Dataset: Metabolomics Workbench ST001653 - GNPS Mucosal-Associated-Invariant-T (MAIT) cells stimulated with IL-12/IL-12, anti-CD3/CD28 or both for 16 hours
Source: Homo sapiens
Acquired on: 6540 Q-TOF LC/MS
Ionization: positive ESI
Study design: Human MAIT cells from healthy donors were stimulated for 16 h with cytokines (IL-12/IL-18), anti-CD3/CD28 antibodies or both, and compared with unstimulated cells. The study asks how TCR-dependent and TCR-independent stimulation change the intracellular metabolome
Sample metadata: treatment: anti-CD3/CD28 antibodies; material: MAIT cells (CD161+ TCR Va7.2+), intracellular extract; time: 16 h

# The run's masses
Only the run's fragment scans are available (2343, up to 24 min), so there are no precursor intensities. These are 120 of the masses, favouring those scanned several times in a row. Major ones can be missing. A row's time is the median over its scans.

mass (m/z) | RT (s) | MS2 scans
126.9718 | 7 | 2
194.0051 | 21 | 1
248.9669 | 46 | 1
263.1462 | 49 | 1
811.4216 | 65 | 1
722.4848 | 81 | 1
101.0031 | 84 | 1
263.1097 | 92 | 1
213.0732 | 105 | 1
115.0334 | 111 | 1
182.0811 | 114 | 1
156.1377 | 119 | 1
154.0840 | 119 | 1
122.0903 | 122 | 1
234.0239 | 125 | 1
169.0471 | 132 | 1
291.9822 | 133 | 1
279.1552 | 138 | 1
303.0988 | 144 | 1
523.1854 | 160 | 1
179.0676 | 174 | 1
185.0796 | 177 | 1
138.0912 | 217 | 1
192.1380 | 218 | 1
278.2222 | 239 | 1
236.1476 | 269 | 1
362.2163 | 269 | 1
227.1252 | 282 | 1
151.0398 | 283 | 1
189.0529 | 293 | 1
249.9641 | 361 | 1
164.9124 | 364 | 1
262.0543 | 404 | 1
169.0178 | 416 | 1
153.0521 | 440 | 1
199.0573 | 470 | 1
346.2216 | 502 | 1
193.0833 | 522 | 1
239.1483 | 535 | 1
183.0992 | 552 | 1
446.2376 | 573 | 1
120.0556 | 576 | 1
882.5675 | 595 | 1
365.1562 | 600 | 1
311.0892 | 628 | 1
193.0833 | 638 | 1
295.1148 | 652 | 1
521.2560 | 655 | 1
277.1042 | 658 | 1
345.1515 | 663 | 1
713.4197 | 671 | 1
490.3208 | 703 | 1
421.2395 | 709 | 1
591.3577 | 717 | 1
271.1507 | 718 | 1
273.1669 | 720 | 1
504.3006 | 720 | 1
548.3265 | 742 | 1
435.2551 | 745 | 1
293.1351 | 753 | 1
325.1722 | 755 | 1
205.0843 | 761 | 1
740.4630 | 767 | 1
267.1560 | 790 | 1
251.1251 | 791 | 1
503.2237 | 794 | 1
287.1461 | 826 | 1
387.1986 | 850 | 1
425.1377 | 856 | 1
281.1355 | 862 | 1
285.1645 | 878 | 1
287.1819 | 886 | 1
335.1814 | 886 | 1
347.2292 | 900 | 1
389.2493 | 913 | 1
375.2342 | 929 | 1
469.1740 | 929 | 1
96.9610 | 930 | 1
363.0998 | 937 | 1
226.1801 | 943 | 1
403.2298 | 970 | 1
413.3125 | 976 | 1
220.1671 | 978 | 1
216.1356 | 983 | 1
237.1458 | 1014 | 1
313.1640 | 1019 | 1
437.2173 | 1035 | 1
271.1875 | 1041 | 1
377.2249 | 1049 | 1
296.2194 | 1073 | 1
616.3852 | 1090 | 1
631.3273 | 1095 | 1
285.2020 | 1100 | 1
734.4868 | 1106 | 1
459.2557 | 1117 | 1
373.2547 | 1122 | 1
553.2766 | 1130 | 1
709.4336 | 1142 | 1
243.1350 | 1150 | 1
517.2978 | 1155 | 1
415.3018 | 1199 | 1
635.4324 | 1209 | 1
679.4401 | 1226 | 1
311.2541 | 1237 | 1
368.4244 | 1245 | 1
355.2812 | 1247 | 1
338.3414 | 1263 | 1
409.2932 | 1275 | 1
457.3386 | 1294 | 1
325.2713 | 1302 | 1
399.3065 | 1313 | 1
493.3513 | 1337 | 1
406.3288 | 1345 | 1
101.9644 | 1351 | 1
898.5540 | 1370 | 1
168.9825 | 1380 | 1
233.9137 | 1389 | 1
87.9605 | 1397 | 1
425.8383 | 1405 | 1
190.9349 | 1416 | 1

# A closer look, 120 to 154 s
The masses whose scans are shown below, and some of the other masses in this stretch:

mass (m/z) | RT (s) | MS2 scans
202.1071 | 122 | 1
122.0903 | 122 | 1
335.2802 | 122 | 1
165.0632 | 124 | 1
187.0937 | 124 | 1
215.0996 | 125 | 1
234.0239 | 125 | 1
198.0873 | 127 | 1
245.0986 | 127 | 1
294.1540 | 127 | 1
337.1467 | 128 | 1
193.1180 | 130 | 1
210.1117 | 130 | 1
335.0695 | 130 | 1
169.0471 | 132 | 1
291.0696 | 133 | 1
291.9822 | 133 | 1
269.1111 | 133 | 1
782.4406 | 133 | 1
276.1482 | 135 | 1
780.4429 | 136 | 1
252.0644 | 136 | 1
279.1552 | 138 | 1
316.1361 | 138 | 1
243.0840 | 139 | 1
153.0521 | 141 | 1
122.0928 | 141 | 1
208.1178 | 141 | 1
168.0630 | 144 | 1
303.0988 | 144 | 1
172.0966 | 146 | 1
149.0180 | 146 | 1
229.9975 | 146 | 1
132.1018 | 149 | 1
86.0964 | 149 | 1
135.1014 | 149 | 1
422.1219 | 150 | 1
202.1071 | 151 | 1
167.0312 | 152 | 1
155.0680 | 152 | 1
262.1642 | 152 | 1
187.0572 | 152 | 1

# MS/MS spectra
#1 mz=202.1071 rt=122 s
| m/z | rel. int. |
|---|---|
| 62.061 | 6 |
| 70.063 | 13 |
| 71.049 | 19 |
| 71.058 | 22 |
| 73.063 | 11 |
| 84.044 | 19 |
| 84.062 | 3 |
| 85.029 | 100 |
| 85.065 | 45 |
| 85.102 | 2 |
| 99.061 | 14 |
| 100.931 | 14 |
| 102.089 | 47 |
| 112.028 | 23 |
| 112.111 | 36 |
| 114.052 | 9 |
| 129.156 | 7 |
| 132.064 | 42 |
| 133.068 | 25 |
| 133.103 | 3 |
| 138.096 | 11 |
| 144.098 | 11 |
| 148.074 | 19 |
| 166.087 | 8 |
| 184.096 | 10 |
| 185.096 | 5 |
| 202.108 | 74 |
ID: Composition C9H16NO4+; not identified further.

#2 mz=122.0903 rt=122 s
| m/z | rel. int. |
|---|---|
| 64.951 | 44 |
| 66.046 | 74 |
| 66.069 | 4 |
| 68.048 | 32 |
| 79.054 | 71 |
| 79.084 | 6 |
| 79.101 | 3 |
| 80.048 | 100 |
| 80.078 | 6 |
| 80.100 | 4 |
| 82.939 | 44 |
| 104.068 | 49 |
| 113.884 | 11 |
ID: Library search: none. No formula scored well.

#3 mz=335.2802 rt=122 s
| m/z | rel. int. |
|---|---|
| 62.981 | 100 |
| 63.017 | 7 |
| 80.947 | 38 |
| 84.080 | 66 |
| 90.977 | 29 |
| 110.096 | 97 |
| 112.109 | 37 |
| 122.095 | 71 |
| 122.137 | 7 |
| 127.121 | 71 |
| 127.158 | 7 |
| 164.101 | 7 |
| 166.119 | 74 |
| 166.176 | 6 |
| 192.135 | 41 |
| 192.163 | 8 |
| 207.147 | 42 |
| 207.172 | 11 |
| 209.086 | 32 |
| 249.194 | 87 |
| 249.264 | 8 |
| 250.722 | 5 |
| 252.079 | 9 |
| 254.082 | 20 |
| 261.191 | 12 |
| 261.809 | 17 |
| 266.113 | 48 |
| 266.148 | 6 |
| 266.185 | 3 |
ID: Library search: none. No formula scored well. Low-mass fragments fit 122.095 C8H12N+, 110.096 C7H12N+, 84.080 C5H10N+. Often a marker: 84.080 (lysine or pipecolate immonium); isomers are possible.

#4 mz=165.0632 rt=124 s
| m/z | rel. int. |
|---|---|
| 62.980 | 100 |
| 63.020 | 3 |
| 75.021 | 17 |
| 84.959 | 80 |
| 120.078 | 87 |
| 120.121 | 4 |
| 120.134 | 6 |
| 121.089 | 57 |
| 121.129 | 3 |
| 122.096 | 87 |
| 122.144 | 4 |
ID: Best ion formula, uncertain: C6H10N2NaO2+. This ion alone may not settle the call. Much of the strong signal is not assigned to this ion.

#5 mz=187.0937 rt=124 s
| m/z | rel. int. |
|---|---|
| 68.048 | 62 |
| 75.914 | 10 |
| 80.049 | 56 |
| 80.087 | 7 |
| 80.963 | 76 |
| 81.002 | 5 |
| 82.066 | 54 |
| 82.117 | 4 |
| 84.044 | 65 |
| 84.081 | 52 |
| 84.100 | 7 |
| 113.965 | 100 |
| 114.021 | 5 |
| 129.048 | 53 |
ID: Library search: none. No formula scored well. Low-mass fragments fit 84.081 C5H10N+, 80.049 C5H6N+. Often a marker: 84.081 (lysine or pipecolate immonium); isomers are possible.

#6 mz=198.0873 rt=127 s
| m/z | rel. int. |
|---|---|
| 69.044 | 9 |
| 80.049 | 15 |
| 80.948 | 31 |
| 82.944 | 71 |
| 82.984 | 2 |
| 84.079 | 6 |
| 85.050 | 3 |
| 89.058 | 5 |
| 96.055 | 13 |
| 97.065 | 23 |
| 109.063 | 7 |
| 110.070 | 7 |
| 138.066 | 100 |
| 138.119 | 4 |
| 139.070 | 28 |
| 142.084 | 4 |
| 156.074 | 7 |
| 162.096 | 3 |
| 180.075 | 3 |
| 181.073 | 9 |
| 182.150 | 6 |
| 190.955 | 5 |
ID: C8H12N3O3+; most likely C8H11N3O3 as [M+H]+. No structure assigned. Estimated probability 0.90.
Peak assignments:
  69.044 C3H5N2+
  80.049 C5H6N+
  96.055 C4H6N3+
  97.065 C6H9O+
  138.066 C6H8N3O+ (loss of C2H4O2)

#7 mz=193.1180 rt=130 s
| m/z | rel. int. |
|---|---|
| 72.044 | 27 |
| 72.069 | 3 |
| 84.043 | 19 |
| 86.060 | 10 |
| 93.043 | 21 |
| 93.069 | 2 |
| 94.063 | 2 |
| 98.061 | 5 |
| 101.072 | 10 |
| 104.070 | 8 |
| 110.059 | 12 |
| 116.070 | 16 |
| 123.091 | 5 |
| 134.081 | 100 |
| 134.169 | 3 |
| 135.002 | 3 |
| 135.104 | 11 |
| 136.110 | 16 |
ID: C7H17N2O4+; most likely C7H16N2O4 as [M+H]+. No structure assigned. Estimated probability 0.94. Likely class: Carboxylic acids and derivatives.
Peak assignments:
  72.044 C3H6NO+
  86.060 C4H8NO+
  98.061 C5H8NO+
  104.070 C4H10NO2+ (loss of C3H7NO2)
  116.070 C5H10NO2+ (loss of C2H7NO2)
  134.081 C5H12NO3+ (loss of C2H5NO)
Ranked candidates for C7H16N2O4 [M+H]+:
  NC(=O)CCNC(CO)(CO)CO, p=0.29
  something else, p=0.71

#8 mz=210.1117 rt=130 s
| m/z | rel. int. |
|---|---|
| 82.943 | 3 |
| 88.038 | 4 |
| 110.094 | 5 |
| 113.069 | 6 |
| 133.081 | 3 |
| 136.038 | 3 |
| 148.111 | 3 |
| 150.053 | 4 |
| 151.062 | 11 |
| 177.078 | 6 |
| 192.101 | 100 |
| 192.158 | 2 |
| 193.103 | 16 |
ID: C11H16NO3+; most likely C11H15NO3 as [M+H]+. No structure assigned. Estimated probability 0.97.
Peak assignments:
  88.038 C3H6NO2+
  151.062 C8H9NO2+•
  192.101 C11H14NO2+ (loss of H2O)
Ranked candidates for C11H15NO3 [M+H]+:
  3-(butylamino)-4-hydroxybenzoic acid, CCCCNc1cc(C(=O)O)ccc1O, p=0.15
  something else, p=0.85

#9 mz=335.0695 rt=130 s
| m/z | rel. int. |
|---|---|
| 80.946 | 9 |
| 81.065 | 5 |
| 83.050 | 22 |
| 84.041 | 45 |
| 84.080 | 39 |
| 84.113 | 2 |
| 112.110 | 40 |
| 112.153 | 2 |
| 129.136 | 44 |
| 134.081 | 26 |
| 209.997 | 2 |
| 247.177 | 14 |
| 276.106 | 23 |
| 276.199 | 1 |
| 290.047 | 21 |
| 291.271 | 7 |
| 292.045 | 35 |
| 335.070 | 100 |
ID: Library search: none. No formula scored well. Precursor loses CH3NO to 290.047. Low-mass fragments fit 134.081 C5H12NO3+, 84.080 C5H10N+, 83.050 C5H7O+. Often a marker: 84.080 (lysine or pipecolate immonium); isomers are possible.

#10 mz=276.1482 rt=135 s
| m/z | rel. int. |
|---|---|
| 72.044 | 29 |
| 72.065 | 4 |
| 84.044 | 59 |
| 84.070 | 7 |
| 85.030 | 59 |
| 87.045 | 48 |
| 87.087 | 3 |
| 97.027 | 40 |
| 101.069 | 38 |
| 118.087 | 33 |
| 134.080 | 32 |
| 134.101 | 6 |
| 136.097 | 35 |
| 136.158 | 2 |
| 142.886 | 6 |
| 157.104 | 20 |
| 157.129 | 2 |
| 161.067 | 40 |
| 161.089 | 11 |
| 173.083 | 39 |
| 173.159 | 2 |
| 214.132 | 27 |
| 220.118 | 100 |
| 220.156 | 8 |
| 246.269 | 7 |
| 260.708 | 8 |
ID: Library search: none. No formula scored well. Low-mass fragments fit 84.044 C4H6NO+, 72.044 C3H6NO+. Often a marker: 84.044 (glutamate or glutamine fragment); isomers are possible.

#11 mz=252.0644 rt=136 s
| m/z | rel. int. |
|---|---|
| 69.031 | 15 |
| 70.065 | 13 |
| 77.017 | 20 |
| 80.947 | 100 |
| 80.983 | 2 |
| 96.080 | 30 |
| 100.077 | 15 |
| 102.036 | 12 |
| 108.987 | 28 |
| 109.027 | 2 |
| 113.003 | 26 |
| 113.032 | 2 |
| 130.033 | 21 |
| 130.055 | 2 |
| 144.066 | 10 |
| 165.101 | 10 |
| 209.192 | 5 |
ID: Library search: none. No formula scored well. Low-mass fragments fit 96.080 C6H10N+, 70.065 C4H8N+.

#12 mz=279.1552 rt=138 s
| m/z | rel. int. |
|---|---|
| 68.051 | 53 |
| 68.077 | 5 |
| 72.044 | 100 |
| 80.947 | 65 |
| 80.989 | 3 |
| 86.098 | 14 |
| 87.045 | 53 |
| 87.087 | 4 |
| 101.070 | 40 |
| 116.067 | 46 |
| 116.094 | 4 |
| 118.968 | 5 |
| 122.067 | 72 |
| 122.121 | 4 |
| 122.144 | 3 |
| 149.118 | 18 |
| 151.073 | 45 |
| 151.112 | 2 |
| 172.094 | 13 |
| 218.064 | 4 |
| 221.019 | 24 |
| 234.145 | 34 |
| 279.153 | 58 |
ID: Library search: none. No formula scored well. Low-mass fragments fit 101.070 C4H9N2O+, 72.044 C3H6NO+.

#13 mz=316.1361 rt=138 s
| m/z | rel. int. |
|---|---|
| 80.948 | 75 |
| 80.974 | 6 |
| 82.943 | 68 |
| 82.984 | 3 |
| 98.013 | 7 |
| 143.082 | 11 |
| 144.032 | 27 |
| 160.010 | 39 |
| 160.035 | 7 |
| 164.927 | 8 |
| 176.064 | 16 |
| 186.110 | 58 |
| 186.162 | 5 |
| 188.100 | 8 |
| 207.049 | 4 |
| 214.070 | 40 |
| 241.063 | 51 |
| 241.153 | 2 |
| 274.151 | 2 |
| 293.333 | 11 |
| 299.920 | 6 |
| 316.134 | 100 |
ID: Best ion formula, uncertain: C12H23NNaO7+. This ion alone may not settle the call. Much of the strong signal is not assigned to this ion.

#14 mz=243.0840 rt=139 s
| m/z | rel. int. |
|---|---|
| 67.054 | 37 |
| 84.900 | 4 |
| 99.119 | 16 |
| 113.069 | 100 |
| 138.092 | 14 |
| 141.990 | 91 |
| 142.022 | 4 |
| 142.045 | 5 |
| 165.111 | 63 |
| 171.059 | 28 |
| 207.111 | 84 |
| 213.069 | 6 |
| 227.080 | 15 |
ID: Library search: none. No formula scored well. Low-mass fragments fit 138.092 C8H12NO+, 67.054 C5H7+.

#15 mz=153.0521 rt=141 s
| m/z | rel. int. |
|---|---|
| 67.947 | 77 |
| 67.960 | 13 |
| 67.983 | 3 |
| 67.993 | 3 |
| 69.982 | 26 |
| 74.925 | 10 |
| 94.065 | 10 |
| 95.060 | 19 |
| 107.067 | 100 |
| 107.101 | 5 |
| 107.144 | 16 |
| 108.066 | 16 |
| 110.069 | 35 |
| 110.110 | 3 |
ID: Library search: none. No formula scored well. Low-mass fragments fit 95.060 C5H7N2+.

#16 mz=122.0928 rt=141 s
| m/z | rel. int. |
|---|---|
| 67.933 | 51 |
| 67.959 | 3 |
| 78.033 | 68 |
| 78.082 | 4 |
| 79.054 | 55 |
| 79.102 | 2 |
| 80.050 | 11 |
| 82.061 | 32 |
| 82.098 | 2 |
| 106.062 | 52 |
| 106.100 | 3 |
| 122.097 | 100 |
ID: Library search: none. No formula scored well.

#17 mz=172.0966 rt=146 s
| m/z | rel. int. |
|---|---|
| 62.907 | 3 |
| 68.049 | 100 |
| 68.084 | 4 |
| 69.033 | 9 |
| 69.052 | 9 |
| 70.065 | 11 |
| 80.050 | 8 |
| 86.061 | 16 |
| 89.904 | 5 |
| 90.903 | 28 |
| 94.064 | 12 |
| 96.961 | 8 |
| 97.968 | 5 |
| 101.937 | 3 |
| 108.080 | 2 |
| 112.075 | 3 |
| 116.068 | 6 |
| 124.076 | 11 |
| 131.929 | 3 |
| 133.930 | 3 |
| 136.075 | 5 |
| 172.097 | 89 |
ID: Composition C8H14NO3+; not identified further. Estimated probability 1.00.
Peak assignments:
  68.049 C4H6N+
  69.033 C4H5O+
  70.065 C4H8N+
  80.050 C5H6N+ (loss of C3H8O3)
  86.061 C4H8NO+ (loss of C4H6O2)
  94.064 C6H8N+ (loss of C2H6O3)
  124.076 C7H10NO+ (loss of CH4O2)
  136.075 C8H10NO+ (loss of 2 H2O)
  172.097 C8H14NO3+ precursor

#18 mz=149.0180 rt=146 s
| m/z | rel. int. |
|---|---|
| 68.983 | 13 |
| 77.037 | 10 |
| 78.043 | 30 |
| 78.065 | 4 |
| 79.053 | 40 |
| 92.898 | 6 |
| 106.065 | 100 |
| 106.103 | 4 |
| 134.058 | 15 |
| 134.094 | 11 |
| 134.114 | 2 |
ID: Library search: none. No formula scored well.

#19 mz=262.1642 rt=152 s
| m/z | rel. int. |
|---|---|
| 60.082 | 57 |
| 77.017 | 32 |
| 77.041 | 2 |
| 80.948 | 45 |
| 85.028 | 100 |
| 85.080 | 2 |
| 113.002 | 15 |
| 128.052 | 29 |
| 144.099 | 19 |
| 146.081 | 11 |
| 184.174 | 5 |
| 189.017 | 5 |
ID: [M+H]+ of CAR 5:0;O, C12H23NO5 (rule-based lipid annotation).
Peak assignments:
  85.028 C4H5O2+
  146.081 C6H12NO3+

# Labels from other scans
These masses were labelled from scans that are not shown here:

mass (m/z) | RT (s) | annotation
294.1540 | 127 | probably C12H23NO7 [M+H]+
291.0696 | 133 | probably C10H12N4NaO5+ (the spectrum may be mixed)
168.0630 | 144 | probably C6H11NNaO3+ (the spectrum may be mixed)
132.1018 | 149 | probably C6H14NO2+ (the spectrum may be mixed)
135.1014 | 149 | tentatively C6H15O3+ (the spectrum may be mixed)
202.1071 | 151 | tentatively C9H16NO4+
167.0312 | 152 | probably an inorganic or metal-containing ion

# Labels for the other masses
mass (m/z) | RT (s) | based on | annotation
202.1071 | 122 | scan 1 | probably C9H16NO4+
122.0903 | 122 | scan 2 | unassigned
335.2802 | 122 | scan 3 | unassigned
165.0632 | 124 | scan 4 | tentatively C6H10N2NaO2+ (the spectrum may be mixed)
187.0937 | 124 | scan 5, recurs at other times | unassigned (perhaps background, or a peak's tail)
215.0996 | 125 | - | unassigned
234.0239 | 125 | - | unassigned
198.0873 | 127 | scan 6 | probably C8H11N3O3 [M+H]+
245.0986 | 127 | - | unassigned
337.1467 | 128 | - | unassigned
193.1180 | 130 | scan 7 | probably C7H16N2O4 [M+H]+
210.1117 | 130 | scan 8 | probably C11H15NO3 [M+H]+
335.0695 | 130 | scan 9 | unassigned
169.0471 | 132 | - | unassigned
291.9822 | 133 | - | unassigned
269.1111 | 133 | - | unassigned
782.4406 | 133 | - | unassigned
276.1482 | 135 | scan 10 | unassigned
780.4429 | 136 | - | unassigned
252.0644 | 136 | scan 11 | unassigned
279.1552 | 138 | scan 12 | unassigned
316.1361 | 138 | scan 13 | tentatively C12H23NNaO7+ (the spectrum may be mixed)
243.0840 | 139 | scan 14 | unassigned
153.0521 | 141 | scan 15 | unassigned
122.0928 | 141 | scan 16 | unassigned
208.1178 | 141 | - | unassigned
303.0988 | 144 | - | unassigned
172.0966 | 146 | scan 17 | C8H14NO3+
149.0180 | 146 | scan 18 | unassigned
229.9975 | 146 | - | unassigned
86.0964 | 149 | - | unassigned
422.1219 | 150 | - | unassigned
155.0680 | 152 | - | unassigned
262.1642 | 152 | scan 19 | CAR 5:0;O, C12H23NO5 [M+H]+
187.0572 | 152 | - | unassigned